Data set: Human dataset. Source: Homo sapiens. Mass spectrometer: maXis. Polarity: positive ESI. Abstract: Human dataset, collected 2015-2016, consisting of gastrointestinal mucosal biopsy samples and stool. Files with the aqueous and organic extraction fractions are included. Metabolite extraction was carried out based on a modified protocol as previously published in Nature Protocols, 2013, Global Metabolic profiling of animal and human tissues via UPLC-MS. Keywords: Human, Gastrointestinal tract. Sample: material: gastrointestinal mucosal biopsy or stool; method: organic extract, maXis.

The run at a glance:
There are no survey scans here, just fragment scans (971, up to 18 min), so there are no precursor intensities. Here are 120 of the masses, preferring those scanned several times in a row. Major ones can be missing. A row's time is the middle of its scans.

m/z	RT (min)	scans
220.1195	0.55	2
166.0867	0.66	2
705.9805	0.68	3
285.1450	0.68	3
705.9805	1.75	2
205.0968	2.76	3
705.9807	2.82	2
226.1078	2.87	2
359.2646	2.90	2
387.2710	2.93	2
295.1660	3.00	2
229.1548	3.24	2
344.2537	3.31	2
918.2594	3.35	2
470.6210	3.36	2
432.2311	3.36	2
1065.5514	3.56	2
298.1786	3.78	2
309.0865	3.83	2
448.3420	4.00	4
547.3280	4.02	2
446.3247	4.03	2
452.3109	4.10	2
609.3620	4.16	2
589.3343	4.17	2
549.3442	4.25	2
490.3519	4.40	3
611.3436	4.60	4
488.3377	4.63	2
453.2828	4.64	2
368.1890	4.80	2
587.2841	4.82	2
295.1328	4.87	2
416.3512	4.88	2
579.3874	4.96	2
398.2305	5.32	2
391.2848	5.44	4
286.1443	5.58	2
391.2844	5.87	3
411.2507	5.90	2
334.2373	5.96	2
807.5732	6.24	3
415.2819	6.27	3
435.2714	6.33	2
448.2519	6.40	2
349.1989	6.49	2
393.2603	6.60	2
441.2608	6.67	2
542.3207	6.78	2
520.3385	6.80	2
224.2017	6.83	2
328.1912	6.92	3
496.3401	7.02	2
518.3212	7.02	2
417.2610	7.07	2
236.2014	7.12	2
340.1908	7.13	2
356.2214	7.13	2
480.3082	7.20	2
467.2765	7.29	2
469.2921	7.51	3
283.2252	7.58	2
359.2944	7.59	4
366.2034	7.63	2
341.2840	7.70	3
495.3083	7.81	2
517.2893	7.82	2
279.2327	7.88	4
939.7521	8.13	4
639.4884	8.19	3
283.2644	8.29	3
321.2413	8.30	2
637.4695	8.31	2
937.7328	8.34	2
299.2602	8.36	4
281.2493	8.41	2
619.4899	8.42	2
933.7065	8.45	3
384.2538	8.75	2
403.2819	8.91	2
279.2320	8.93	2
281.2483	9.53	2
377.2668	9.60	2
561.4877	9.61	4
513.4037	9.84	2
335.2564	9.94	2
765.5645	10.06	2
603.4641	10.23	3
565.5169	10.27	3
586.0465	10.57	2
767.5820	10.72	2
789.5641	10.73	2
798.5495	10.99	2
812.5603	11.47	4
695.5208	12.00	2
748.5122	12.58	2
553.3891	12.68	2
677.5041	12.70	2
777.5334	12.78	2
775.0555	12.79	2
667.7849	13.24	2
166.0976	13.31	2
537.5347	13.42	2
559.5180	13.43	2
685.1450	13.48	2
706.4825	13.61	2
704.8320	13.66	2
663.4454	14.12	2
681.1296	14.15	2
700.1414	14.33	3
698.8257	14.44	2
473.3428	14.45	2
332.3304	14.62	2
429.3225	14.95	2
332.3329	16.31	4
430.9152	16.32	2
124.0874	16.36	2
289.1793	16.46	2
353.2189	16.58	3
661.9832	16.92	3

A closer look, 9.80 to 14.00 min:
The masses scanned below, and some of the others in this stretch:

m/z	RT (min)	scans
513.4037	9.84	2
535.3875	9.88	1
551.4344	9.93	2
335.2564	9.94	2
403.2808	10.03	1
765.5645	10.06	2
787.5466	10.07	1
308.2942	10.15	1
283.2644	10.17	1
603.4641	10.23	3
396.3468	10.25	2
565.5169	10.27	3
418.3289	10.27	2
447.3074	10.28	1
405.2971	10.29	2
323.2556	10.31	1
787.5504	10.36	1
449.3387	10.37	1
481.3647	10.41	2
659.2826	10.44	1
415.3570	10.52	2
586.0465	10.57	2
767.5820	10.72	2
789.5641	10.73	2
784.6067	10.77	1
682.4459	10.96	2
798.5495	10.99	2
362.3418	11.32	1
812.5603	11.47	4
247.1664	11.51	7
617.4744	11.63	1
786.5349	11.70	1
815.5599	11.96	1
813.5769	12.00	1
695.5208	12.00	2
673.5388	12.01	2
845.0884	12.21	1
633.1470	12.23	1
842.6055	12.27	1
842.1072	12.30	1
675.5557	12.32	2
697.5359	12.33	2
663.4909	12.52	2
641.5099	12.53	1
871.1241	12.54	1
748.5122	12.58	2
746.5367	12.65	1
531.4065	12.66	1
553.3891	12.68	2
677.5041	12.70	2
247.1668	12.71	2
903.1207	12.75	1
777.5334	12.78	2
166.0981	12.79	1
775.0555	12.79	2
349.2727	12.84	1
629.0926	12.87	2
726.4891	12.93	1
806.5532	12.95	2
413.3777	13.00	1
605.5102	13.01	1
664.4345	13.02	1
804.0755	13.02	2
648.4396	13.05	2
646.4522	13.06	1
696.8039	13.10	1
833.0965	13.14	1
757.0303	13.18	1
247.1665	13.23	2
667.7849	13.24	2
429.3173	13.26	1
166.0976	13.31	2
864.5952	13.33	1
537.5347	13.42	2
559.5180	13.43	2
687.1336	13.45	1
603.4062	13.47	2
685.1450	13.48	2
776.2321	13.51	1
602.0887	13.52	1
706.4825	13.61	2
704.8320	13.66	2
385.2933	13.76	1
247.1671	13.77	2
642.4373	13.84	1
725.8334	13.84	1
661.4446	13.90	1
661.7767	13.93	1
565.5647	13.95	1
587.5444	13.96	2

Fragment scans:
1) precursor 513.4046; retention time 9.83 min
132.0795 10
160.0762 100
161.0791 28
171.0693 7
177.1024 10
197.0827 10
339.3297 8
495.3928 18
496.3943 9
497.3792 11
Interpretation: C32H53N2O3+; most likely C32H52N2O3 as [M+H]+. No structure assigned.
Peak formulas, by exact mass:
- m/z 132.0795 C9H10N+
- m/z 160.0762 C10H10NO+
- m/z 177.1024 C10H13N2O+
- m/z 495.3928 C32H51N2O2+ loss of H2O

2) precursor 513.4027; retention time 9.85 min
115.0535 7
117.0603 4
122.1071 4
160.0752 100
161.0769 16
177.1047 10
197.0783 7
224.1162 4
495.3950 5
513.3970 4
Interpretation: C32H53N2O3+; most likely C32H52N2O3 as [M+H]+. No structure assigned. Likely class: Indoles and derivatives.
Peak formulas, by exact mass:
- m/z 115.0535 C9H7+
- m/z 160.0752 C10H10NO+
- m/z 495.3950 C32H51N2O2+ loss of H2O

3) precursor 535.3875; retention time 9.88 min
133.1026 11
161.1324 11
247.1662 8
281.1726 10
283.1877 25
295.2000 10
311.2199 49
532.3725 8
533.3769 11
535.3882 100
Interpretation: Appears at about the same time as scan 1, and the two masses fit one molecule, C32H52N2O3, as [M+H]+ there and [M+Na]+ here. So this ion is probably C32H52N2NaO3+.
Peak formulas, by exact mass:
- m/z 161.1324 C12H17+
- m/z 247.1662 C14H24NaO2+
- m/z 535.3882 C32H52N2NaO3+ (precursor)

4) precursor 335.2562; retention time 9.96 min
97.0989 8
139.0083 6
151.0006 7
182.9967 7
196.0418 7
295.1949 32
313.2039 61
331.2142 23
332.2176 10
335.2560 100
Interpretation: Best ion formula, uncertain: C19H36NaO3+. Another ion of the same compound would help confirm this. Some main peaks are unassigned, so the spectrum may be mixed.

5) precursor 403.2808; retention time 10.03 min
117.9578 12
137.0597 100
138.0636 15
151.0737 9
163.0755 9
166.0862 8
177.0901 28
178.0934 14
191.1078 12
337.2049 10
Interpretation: Ranked ion formulas (unconfirmed): C20H39N2O6+, score 0.21. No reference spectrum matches.

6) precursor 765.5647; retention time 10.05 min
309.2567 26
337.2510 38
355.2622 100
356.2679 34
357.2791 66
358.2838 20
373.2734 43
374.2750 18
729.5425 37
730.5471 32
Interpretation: Best ion formula, uncertain: C48H77O7+.
Ranked candidates for C48H76O7 [M+H]+:
- CC(CCC(=O)OC1CCC2(C)C(CCC3C2CC(O)C2(C)C(C(C)CCC(=O)O)CCC32)C1)C1CCC2C3CCC4CC(O)CCC4(C)C3CC(=O)C12C: 14%
- other: 86%
Peak formulas, by exact mass:
- m/z 309.2567 C23H33+
- m/z 337.2510 C24H33O+
- m/z 355.2622 C24H35O2+
- m/z 357.2791 C24H37O2+
- m/z 373.2734 C24H37O3+
- m/z 729.5425 C48H73O5+ loss of 2 H2O

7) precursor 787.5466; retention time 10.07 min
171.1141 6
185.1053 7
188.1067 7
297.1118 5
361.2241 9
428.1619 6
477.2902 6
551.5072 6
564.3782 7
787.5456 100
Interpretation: Best ion formula, uncertain: C43H80O10P+. Another ion of the same compound would help confirm this.

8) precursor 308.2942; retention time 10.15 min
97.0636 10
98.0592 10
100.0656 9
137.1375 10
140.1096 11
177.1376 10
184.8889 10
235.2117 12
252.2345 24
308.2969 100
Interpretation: Best ion formula, uncertain: C20H38NO+.

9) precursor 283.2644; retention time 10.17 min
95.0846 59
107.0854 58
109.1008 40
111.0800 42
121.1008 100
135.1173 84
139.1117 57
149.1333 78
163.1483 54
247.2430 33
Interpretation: Tentative: FA 18:1 (C18H34O2, [M+H]+). Double-bond position and branching are not determined.
Peak formulas, by exact mass:
- m/z 95.0846 C7H11+
- m/z 107.0854 C8H11+
- m/z 109.1008 C8H13+
- m/z 111.0800 C7H11O+
- m/z 121.1008 C9H13+
- m/z 135.1173 C10H15+
- m/z 139.1117 C9H15O+
- m/z 149.1333 C11H17+
- m/z 247.2430 C18H31+ loss of 2 H2O

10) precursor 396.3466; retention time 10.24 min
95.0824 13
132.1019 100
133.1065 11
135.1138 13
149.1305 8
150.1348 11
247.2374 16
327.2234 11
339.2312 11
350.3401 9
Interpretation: The ion is C24H46NO3+.
Peak formulas, by exact mass:
- m/z 132.1019 C6H14NO2+
- m/z 350.3401 C23H44NO+ loss of CH2O2

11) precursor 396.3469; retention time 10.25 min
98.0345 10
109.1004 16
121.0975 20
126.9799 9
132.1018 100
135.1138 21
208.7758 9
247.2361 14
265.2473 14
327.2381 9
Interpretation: Best ion formula, uncertain: C24H46NO3+.
Peak formulas, by exact mass:
- m/z 109.1004 C8H13+
- m/z 132.1018 C6H14NO2+

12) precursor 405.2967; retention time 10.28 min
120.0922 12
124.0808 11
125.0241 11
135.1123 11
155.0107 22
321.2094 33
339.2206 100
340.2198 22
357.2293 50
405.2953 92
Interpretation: Best ion formula, uncertain: C25H41O4+. A better scan would help confirm this. Some main peaks are unassigned, so the spectrum may be mixed.

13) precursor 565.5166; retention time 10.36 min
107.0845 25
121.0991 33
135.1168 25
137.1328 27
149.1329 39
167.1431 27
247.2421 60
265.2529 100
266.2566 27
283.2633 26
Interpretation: The ion is C36H69O4+.
Peak formulas, by exact mass:
- m/z 107.0845 C8H11+
- m/z 135.1168 C10H15+
- m/z 137.1328 C10H17+
- m/z 149.1329 C11H17+
- m/z 167.1431 C11H19O+
- m/z 247.2421 C18H31+
- m/z 265.2529 C18H33O+
- m/z 283.2633 C18H35O2+

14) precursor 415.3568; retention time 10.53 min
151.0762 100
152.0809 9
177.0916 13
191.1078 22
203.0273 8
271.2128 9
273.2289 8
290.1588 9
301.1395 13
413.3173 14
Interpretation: Best ion formula, uncertain: C28H47O2+. Likely class: Prenol lipids.
Ranked candidates for C28H46O2 [M+H]+:
- CC(C)=CCCC(C)CCCC(C)CCCC1(C)CCc2cc(O)c(C)c(C)c2O1: 15%
- CC(C)=CCCC(C)CCCC(C)CCCC1(C)CCc2c(C)c(O)cc(C)c2O1: 6%
- CC(=CCCC(C)CCCC1(C)CCc2c(C)c(O)cc(C)c2O1)CCCC(C)C: 6%
- CC(=CCCC(C)CCCC1(C)CCc2cc(O)c(C)c(C)c2O1)CCCC(C)C: 6%
- CC(=CCCC1(C)CCc2cc(O)c(C)c(C)c2O1)CCCC(C)CCCC(C)C: 4%
- other: 63%
Peak formulas, by exact mass:
- m/z 151.0762 C9H11O2+
- m/z 177.0916 C11H13O2+
- m/z 191.1078 C12H15O2+

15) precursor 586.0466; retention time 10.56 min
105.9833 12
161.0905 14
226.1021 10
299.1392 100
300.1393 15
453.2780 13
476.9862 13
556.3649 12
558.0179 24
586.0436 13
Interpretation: Losses from the precursor: C2H4 to 558.0179. By mass alone: 161.0905 C6H13N2O3+. No formula scored well. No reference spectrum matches.

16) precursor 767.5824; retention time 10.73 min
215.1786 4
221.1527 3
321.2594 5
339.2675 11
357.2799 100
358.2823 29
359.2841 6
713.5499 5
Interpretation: C48H79O7+; most likely C48H78O7 as [M+H]+. No structure assigned.
Ranked candidates for C48H78O7 [M+H]+:
- CC(CCC(=O)OC1CCC2(C)C(C1)CC(O)C1C2CCC2(C)C(C(C)CCC(=O)O)CCC12)C1CCC2C3C(O)CC4CC(O)CCC4(C)C3CCC12C: 12%
- CC(CCC(=O)OC1CCC2(C)C(CCC3C2CC(O)C2(C)C(C(C)CCC(=O)O)CCC32)C1)C1CCC2C3CCC4CC(O)CCC4(C)C3CC(O)C12C: 8%
- CC(CCC(=O)O)C1CCC2C3C(O)CC4CC(OC(=O)CCC(C)C5CCC6C7CCC8CC(O)CCC8(C)C7CC(O)C56C)CCC4(C)C3CCC12C: 3%
- CC(CCC(=O)OC1CCC2(C)C(C1)CC(O)C1C2CCC2(C)C(C(C)CCC(=O)O)CCC12)C1CCC2C3CC(O)C4CC(O)CCC4(C)C3CCC12C: 3%
- CC(CCC(=O)OC1CC2CC(O)CCC2(C)C2CCC3(C)C(C(C)CCC(=O)O)CCC3C12)C1CCC2C3C(O)CC4CC(O)CCC4(C)C3CCC12C: 3%
- other: 71%
Peak formulas, by exact mass:
- m/z 321.2594 C24H33+
- m/z 339.2675 C24H35O+
- m/z 357.2799 C24H37O2+
- m/z 713.5499 C48H73O4+ loss of 3 H2O

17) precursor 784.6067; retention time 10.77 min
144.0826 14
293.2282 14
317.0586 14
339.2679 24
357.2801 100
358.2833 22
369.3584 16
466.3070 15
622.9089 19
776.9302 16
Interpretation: Elutes with scan 16, and together they fit one molecule, C48H78O7, as [M+H]+ there and [M+NH4]+ here. That would make the ion C48H82NO7+.
Peak formulas, by exact mass:
- m/z 293.2282 C22H29+
- m/z 339.2679 C24H35O+
- m/z 357.2801 C24H37O2+

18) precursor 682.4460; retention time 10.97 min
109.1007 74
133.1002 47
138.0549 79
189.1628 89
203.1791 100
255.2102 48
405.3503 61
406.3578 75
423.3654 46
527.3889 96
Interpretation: Tentatively 7-Epizucchini factor A, CC1(COC(=O)c2ccccc2)CCC2(C)CCC3(C)C4=C(CCC3(C)C2C1)C1(C)CCC(OC(=O)c2ccc(N)cc2)C(C)(C)C1CC4O or a related isomer (C44H59NO5, [M+H]+).
Ranked candidates for C44H59NO5 [M+H]+:
- 7-Epizucchini factor A, CC1(COC(=O)c2ccccc2)CCC2(C)CCC3(C)C4=C(CCC3(C)C2C1)C1(C)CCC(OC(=O)c2ccc(N)cc2)C(C)(C)C1CC4O: 24%
- other: 76%
Peak formulas, by exact mass:
- m/z 109.1007 C8H13+
- m/z 133.1002 C10H13+
- m/z 138.0549 C7H8NO2+
- m/z 189.1628 C14H21+
- m/z 203.1791 C15H23+
- m/z 255.2102 C19H27+
- m/z 405.3503 C30H45+
- m/z 527.3889 C37H51O2+

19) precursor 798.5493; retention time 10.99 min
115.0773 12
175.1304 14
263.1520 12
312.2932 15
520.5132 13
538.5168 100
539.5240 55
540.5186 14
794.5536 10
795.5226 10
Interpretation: Tentatively the lipid PI-Cer 34:0;O3 (C40H80NO12P, [M+H]+).
Peak formulas, by exact mass:
- m/z 538.5168 C34H68NO3+

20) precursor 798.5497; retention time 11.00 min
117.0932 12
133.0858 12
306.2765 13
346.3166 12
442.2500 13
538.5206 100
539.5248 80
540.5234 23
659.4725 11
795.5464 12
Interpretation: Best ion formula, uncertain: C40H81NO12P+. Likely class: Sphingolipids.
Peak formulas, by exact mass:
- m/z 133.0858 C6H13O3+
- m/z 306.2765 C20H36NO+
- m/z 538.5206 C34H68NO3+

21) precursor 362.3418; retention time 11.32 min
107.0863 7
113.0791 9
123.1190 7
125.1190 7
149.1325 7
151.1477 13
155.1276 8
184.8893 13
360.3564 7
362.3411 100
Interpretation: Best ion formula, uncertain: C24H44NO+.

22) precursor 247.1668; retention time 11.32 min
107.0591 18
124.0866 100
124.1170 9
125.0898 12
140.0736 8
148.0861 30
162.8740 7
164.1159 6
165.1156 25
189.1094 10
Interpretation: Best ion formula, uncertain: C12H19N6+. The call may need more than this one scan.
Peak formulas, by exact mass:
- m/z 107.0591 C6H7N2+
- m/z 124.0866 C6H10N3+
- m/z 148.0861 C8H10N3+ loss of C4H9N3

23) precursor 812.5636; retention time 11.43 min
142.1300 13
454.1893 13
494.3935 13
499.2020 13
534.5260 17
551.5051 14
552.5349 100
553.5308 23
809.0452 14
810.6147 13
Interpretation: Best ion formula, uncertain: C41H83NO12P+.
Peak formulas, by exact mass:
- m/z 494.3935 C26H57NO5P+
- m/z 534.5260 C35H68NO2+
- m/z 552.5349 C35H70NO3+
- m/z 553.5308 C39H69O+

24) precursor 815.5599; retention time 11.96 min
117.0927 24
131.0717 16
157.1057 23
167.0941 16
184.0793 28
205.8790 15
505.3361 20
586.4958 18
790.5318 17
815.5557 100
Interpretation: Best ion formula, uncertain: C46H81NaO8P+. Another ion of the same compound would help confirm this.

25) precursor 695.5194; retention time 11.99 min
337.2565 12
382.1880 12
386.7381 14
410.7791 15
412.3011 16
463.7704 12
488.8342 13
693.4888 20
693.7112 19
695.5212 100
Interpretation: The ion is C42H72NaO6+. Another ion of the same compound would help confirm this. Some main peaks are unassigned, so the spectrum may be mixed.

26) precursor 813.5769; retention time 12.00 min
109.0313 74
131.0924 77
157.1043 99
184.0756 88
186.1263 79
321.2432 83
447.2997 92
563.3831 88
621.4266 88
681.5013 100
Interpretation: Best ion formula, uncertain: C44H82N2O9P+.
Peak formulas, by exact mass:
- m/z 184.0756 C12H10NO+
- m/z 186.1263 C13H16N+

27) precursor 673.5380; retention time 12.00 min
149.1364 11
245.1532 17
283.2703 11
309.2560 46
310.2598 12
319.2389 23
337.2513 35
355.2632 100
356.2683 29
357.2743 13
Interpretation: C42H73O6+; most likely C42H72O6 as [M+H]+. No structure assigned.
Ranked candidates for C42H72O6 [M+H]+:
- CCCCCCC(O)CCCCCCCCCCC(=O)OC1CCC2(C)C(CCC3C2CC(=O)C2(C)C(C(C)CCC(=O)O)CCC32)C1 (in silico): 9%
- CCCCCCCCC=CCCCCCCCC(=O)OC1CCC2(C)C(C1)CC(O)C1C2CC(O)C2(C)C(C(C)CCC(=O)O)CCC12: 7%
- other: 84%
Peak formulas, by exact mass:
- m/z 245.1532 C16H21O2+
- m/z 309.2560 C23H33+
- m/z 319.2389 C24H31+
- m/z 337.2513 C24H33O+
- m/z 355.2632 C24H35O2+

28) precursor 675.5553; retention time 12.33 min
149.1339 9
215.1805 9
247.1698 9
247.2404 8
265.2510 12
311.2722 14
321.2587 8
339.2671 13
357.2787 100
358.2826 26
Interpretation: The ion is C42H75O6+.
Peak formulas, by exact mass:
- m/z 215.1805 C16H23+
- m/z 247.1698 C16H23O2+
- m/z 247.2404 C18H31+
- m/z 265.2510 C18H33O+
- m/z 311.2722 C23H35+
- m/z 321.2587 C24H33+
- m/z 339.2671 C24H35O+
- m/z 357.2787 C24H37O2+

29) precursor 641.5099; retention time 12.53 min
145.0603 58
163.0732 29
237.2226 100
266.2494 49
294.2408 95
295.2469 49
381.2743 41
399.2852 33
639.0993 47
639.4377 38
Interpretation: C36H69N2O7+; most likely C36H68N2O7 as [M+H]+. No structure assigned.
Ranked candidates for C36H68N2O7 [M+H]+:
- Topostin D (D640), CCCCCCCCCCCCCC(CC(=O)NCC(=O)NC(CO)C(=O)O)OC(=O)CCCCCCCCCCCC(C)C: 21%
- CC(C)CCCCCCCCCCCC(=O)OC(CCCCCCCCCCC(C)C)CC(=O)NCC(=O)NC(CO)C(=O)O: 20%
- NAGlySer 15:0/16:0, CCCCCCCCCCCCCCC(=O)OC(CCCCCCCC)CCCCCCC(=O)NCC(=O)NC(CO)C(=O)O: 13%
- other: 46%
Peak formulas, by exact mass:
- m/z 145.0603 C5H9N2O3+
- m/z 237.2226 C16H29O+
- m/z 266.2494 C17H32NO+
- m/z 294.2408 C18H32NO2+
- m/z 381.2743 C21H37N2O4+
- m/z 399.2852 C21H39N2O5+

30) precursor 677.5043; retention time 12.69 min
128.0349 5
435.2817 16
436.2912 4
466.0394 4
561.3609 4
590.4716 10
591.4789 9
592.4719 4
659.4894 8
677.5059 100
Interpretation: Best ion formula, uncertain: C37H70N2NaO7+.
Ranked candidates for C37H70N2O7 [M+Na]+:
- CC(C)CCCCCCCCCCCC(=O)OC(CCCCCCCCCCCC(C)C)CC(=O)NCC(=O)NC(CO)C(=O)O: 40%
- other: 60%
Peak formulas, by exact mass:
- m/z 128.0349 C5H6NO3+
- m/z 435.2817 C22H40N2NaO5+
- m/z 677.5059 C37H70N2NaO7+ (precursor)

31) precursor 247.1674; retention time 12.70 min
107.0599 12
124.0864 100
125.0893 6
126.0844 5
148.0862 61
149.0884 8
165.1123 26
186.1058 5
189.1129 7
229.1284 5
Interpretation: Best ion formula, uncertain: C12H19N6+.
Peak formulas, by exact mass:
- m/z 107.0599 C6H7N2+
- m/z 124.0864 C6H10N3+
- m/z 148.0862 C8H10N3+ loss of C4H9N3
- m/z 165.1123 C8H13N4+ loss of C4H6N2
- m/z 189.1129 C10H13N4+ loss of C2H6N2

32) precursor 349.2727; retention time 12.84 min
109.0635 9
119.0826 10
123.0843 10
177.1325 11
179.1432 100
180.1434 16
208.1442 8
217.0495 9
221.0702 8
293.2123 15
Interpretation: The ion is C22H37O3+.
Ranked candidates:
- CCCC=Cc1oc(CCCCCCCCCCC(=O)O)c(C)c1C as [M+H]+: 16%
- 12,15-Epoxy-13,14-dimethyleicosa-10,12,14-trienoic acid, CCCCCc1oc(C=CCCCCCCCCC(=O)O)c(C)c1C as [M+H]+: 13%
- Amphidinin A, C=C(C)CC=CC1OC(C)(CC(=C)C(C)CC(O)CC(O)CO)CC1C as [M+H-H2O]+: 3%
- other: 68%
Peak formulas, by exact mass:
- m/z 109.0635 C7H9O+
- m/z 179.1432 C12H19O+
- m/z 293.2123 C18H29O3+ loss of C4H8

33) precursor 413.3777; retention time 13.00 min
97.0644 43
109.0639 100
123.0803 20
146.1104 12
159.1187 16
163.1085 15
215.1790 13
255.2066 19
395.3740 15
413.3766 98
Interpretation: Best ion formula, uncertain: C29H49O+. Likely class: Steroids and steroid derivatives.
Ranked candidates for C29H48O [M+H]+:
- CC(C)C(C)CCC(C)C1CCC2C3C(C)CC4=CC(=O)CCC4(C)C3CCC12C: 9%
- CCC1CC2=CC(=O)CCC2(C)C2CCC3(C)C(C(C)CCCC(C)C)CCC3C12: 5%
- other: 86%
Peak formulas, by exact mass:
- m/z 97.0644 C6H9O+
- m/z 109.0639 C7H9O+
- m/z 123.0803 C8H11O+
- m/z 215.1790 C16H23+
- m/z 413.3766 C29H49O+ (precursor)

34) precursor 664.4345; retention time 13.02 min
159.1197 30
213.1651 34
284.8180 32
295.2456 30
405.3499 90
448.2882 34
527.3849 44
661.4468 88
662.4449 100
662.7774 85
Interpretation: No formula scored well. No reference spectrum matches.

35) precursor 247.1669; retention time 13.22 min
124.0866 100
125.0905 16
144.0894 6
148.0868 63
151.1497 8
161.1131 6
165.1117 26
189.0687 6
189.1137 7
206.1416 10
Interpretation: The ion is C12H19N6+. A better scan would help confirm this.
Peak formulas, by exact mass:
- m/z 124.0866 C6H10N3+
- m/z 148.0868 C8H10N3+ loss of C4H9N3
- m/z 165.1117 C8H13N4+ loss of C4H6N2
- m/z 189.1137 C10H13N4+ loss of C2H6N2

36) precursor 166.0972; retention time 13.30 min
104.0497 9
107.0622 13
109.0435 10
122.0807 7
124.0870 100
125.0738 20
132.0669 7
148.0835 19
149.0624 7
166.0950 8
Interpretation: C8H12N3O+; most likely C8H11N3O as [M+H]+. No structure assigned. Likely class: Organonitrogen compounds. A better scan would help confirm this.
Peak formulas, by exact mass:
- m/z 104.0497 C7H6N+ loss of CH6N2O
- m/z 124.0870 C6H10N3+ loss of C2H2O

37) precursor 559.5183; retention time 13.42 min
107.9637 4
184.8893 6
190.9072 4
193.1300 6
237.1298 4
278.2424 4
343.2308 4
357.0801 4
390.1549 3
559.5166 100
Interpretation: The ion is C34H68N2NaO2+. Another ion of the same compound would help confirm this.

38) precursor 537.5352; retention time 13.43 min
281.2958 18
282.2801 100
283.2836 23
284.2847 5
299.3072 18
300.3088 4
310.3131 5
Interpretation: Best ion formula, uncertain: C34H69N2O2+. The call may need more than this one scan.
Ranked candidates for C34H68N2O2 [M+H]+:
- N-[2-(hexadecanoylamino)ethyl]hexadecanamide, CCCCCCCCCCCCCCCC(=O)NCCNC(=O)CCCCCCCCCCCCCCC: 48%
- other: 52%
Peak formulas, by exact mass:
- m/z 281.2958 C18H37N2+
- m/z 282.2801 C18H36NO+
- m/z 299.3072 C18H39N2O+

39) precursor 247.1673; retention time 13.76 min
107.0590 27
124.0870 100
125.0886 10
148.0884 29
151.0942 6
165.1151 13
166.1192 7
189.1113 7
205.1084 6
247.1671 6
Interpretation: Best ion formula, uncertain: C16H23O2+. A better scan would help confirm this.

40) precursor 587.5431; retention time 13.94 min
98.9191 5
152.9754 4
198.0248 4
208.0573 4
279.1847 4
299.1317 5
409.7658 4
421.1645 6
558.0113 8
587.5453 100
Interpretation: Best ion formula, uncertain: C36H72N2NaO2+. Another ion of the same compound would help confirm this.

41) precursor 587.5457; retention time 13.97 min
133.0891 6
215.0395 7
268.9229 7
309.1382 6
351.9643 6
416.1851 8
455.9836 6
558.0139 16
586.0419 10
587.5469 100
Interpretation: Best ion formula, uncertain: C36H72N2NaO2+. Another ion of the same compound would help confirm this.

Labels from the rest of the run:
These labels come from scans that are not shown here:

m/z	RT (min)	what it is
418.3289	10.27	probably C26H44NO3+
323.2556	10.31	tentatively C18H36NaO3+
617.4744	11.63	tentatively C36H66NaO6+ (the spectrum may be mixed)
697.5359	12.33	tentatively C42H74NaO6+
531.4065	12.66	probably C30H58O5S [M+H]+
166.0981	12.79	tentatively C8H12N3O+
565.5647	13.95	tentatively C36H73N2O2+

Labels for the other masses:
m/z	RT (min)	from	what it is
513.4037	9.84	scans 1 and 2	probably C32H52N2O3 [M+H]+
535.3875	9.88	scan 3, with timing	probably [M+Na]+ of the molecule that gives 513.4037 (C32H52N2O3)
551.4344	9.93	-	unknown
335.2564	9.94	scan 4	tentatively C19H36NaO3+ (the spectrum may be mixed)
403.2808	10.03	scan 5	unknown
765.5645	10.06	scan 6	tentatively C48H77O7+
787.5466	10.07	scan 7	tentatively C43H80O10P+
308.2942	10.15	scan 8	tentatively C20H38NO+
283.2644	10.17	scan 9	tentatively FA 18:1 or an isomer, C18H34O2 [M+H]+
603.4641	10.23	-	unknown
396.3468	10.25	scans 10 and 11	C24H46NO3+
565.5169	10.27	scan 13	C36H69O4+
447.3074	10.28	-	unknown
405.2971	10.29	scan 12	tentatively C25H41O4+ (the spectrum may be mixed)
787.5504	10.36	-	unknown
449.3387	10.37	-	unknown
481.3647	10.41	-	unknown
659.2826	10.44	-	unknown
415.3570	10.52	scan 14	tentatively C28H47O2+
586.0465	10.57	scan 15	unknown
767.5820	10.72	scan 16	probably C48H78O7 [M+H]+
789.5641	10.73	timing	probably [M+Na]+ of the molecule that gives 767.5820 (C48H78O7)
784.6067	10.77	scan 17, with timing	probably [M+NH4]+ of the molecule that gives 767.5820 (C48H78O7)
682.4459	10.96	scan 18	tentatively 7-Epizucchini factor A or an isomer, C44H59NO5 [M+H]+
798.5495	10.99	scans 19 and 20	tentatively PI-Cer 34:0;O3, C40H80NO12P [M+H]+
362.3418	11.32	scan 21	tentatively C24H44NO+
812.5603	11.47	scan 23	tentatively C41H83NO12P+
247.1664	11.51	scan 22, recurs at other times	tentatively C12H19N6+ (perhaps background, or a peak's tail)
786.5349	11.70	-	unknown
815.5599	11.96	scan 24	tentatively C46H81NaO8P+
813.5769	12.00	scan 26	tentatively C44H82N2O9P+
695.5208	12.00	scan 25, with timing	probably [M+Na]+ of the molecule that gives 673.5388 (C42H72O6)
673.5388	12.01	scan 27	probably C42H72O6 [M+H]+
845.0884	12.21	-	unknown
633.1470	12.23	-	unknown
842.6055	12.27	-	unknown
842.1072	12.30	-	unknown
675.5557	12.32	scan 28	C42H75O6+
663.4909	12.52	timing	probably [M+Na]+ of the molecule that gives 641.5099 (C36H68N2O7)
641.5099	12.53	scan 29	probably C36H68N2O7 [M+H]+
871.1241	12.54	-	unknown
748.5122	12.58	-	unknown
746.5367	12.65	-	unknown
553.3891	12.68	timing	probably [M+Na]+ of the molecule that gives 531.4065 (C30H58O5S)
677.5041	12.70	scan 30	tentatively C37H70N2NaO7+
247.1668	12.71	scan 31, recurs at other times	tentatively C12H19N6+ (perhaps background, or a peak's tail)
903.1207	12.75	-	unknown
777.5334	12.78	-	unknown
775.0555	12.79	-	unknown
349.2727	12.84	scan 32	C22H37O3+
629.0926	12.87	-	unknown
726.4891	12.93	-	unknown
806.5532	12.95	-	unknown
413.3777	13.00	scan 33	tentatively C29H49O+
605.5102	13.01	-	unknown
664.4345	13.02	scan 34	unknown
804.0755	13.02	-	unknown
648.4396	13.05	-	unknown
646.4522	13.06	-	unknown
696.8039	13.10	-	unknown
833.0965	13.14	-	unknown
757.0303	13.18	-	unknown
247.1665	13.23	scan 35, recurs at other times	probably C12H19N6+ (perhaps background, or a peak's tail)
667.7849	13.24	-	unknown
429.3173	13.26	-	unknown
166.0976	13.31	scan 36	probably C8H11N3O [M+H]+
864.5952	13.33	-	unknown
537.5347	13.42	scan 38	tentatively C34H69N2O2+
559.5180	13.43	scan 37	probably C34H68N2NaO2+
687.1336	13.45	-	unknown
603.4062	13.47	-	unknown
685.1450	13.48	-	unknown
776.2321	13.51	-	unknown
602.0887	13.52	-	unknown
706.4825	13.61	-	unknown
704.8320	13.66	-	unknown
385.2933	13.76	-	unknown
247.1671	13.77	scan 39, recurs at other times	tentatively C16H23O2+ (perhaps background, or a peak's tail)
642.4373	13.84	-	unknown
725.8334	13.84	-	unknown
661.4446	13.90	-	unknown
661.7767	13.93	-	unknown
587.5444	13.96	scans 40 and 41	tentatively C36H72N2NaO2+

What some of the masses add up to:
- At 9.84 min, 2 masses probably come from one molecule, C32H52N2O3: 513.4037 [M+H]+ and 535.3875 [M+Na]+.
- At 10.72 min, 3 masses probably come from one molecule, C48H78O7: 767.5820 [M+H]+, 789.5641 [M+Na]+ and 784.6067 [M+NH4]+.
- At 12.01 min, 2 masses probably come from one molecule, C42H72O6: 673.5388 [M+H]+ and 695.5208 [M+Na]+.
- At 12.53 min, 2 masses probably come from one molecule, C36H68N2O7: 641.5099 [M+H]+ and 663.4909 [M+Na]+.
- At 12.66 min, 2 masses probably come from one molecule, C30H58O5S: 531.4065 [M+H]+ and 553.3891 [M+Na]+.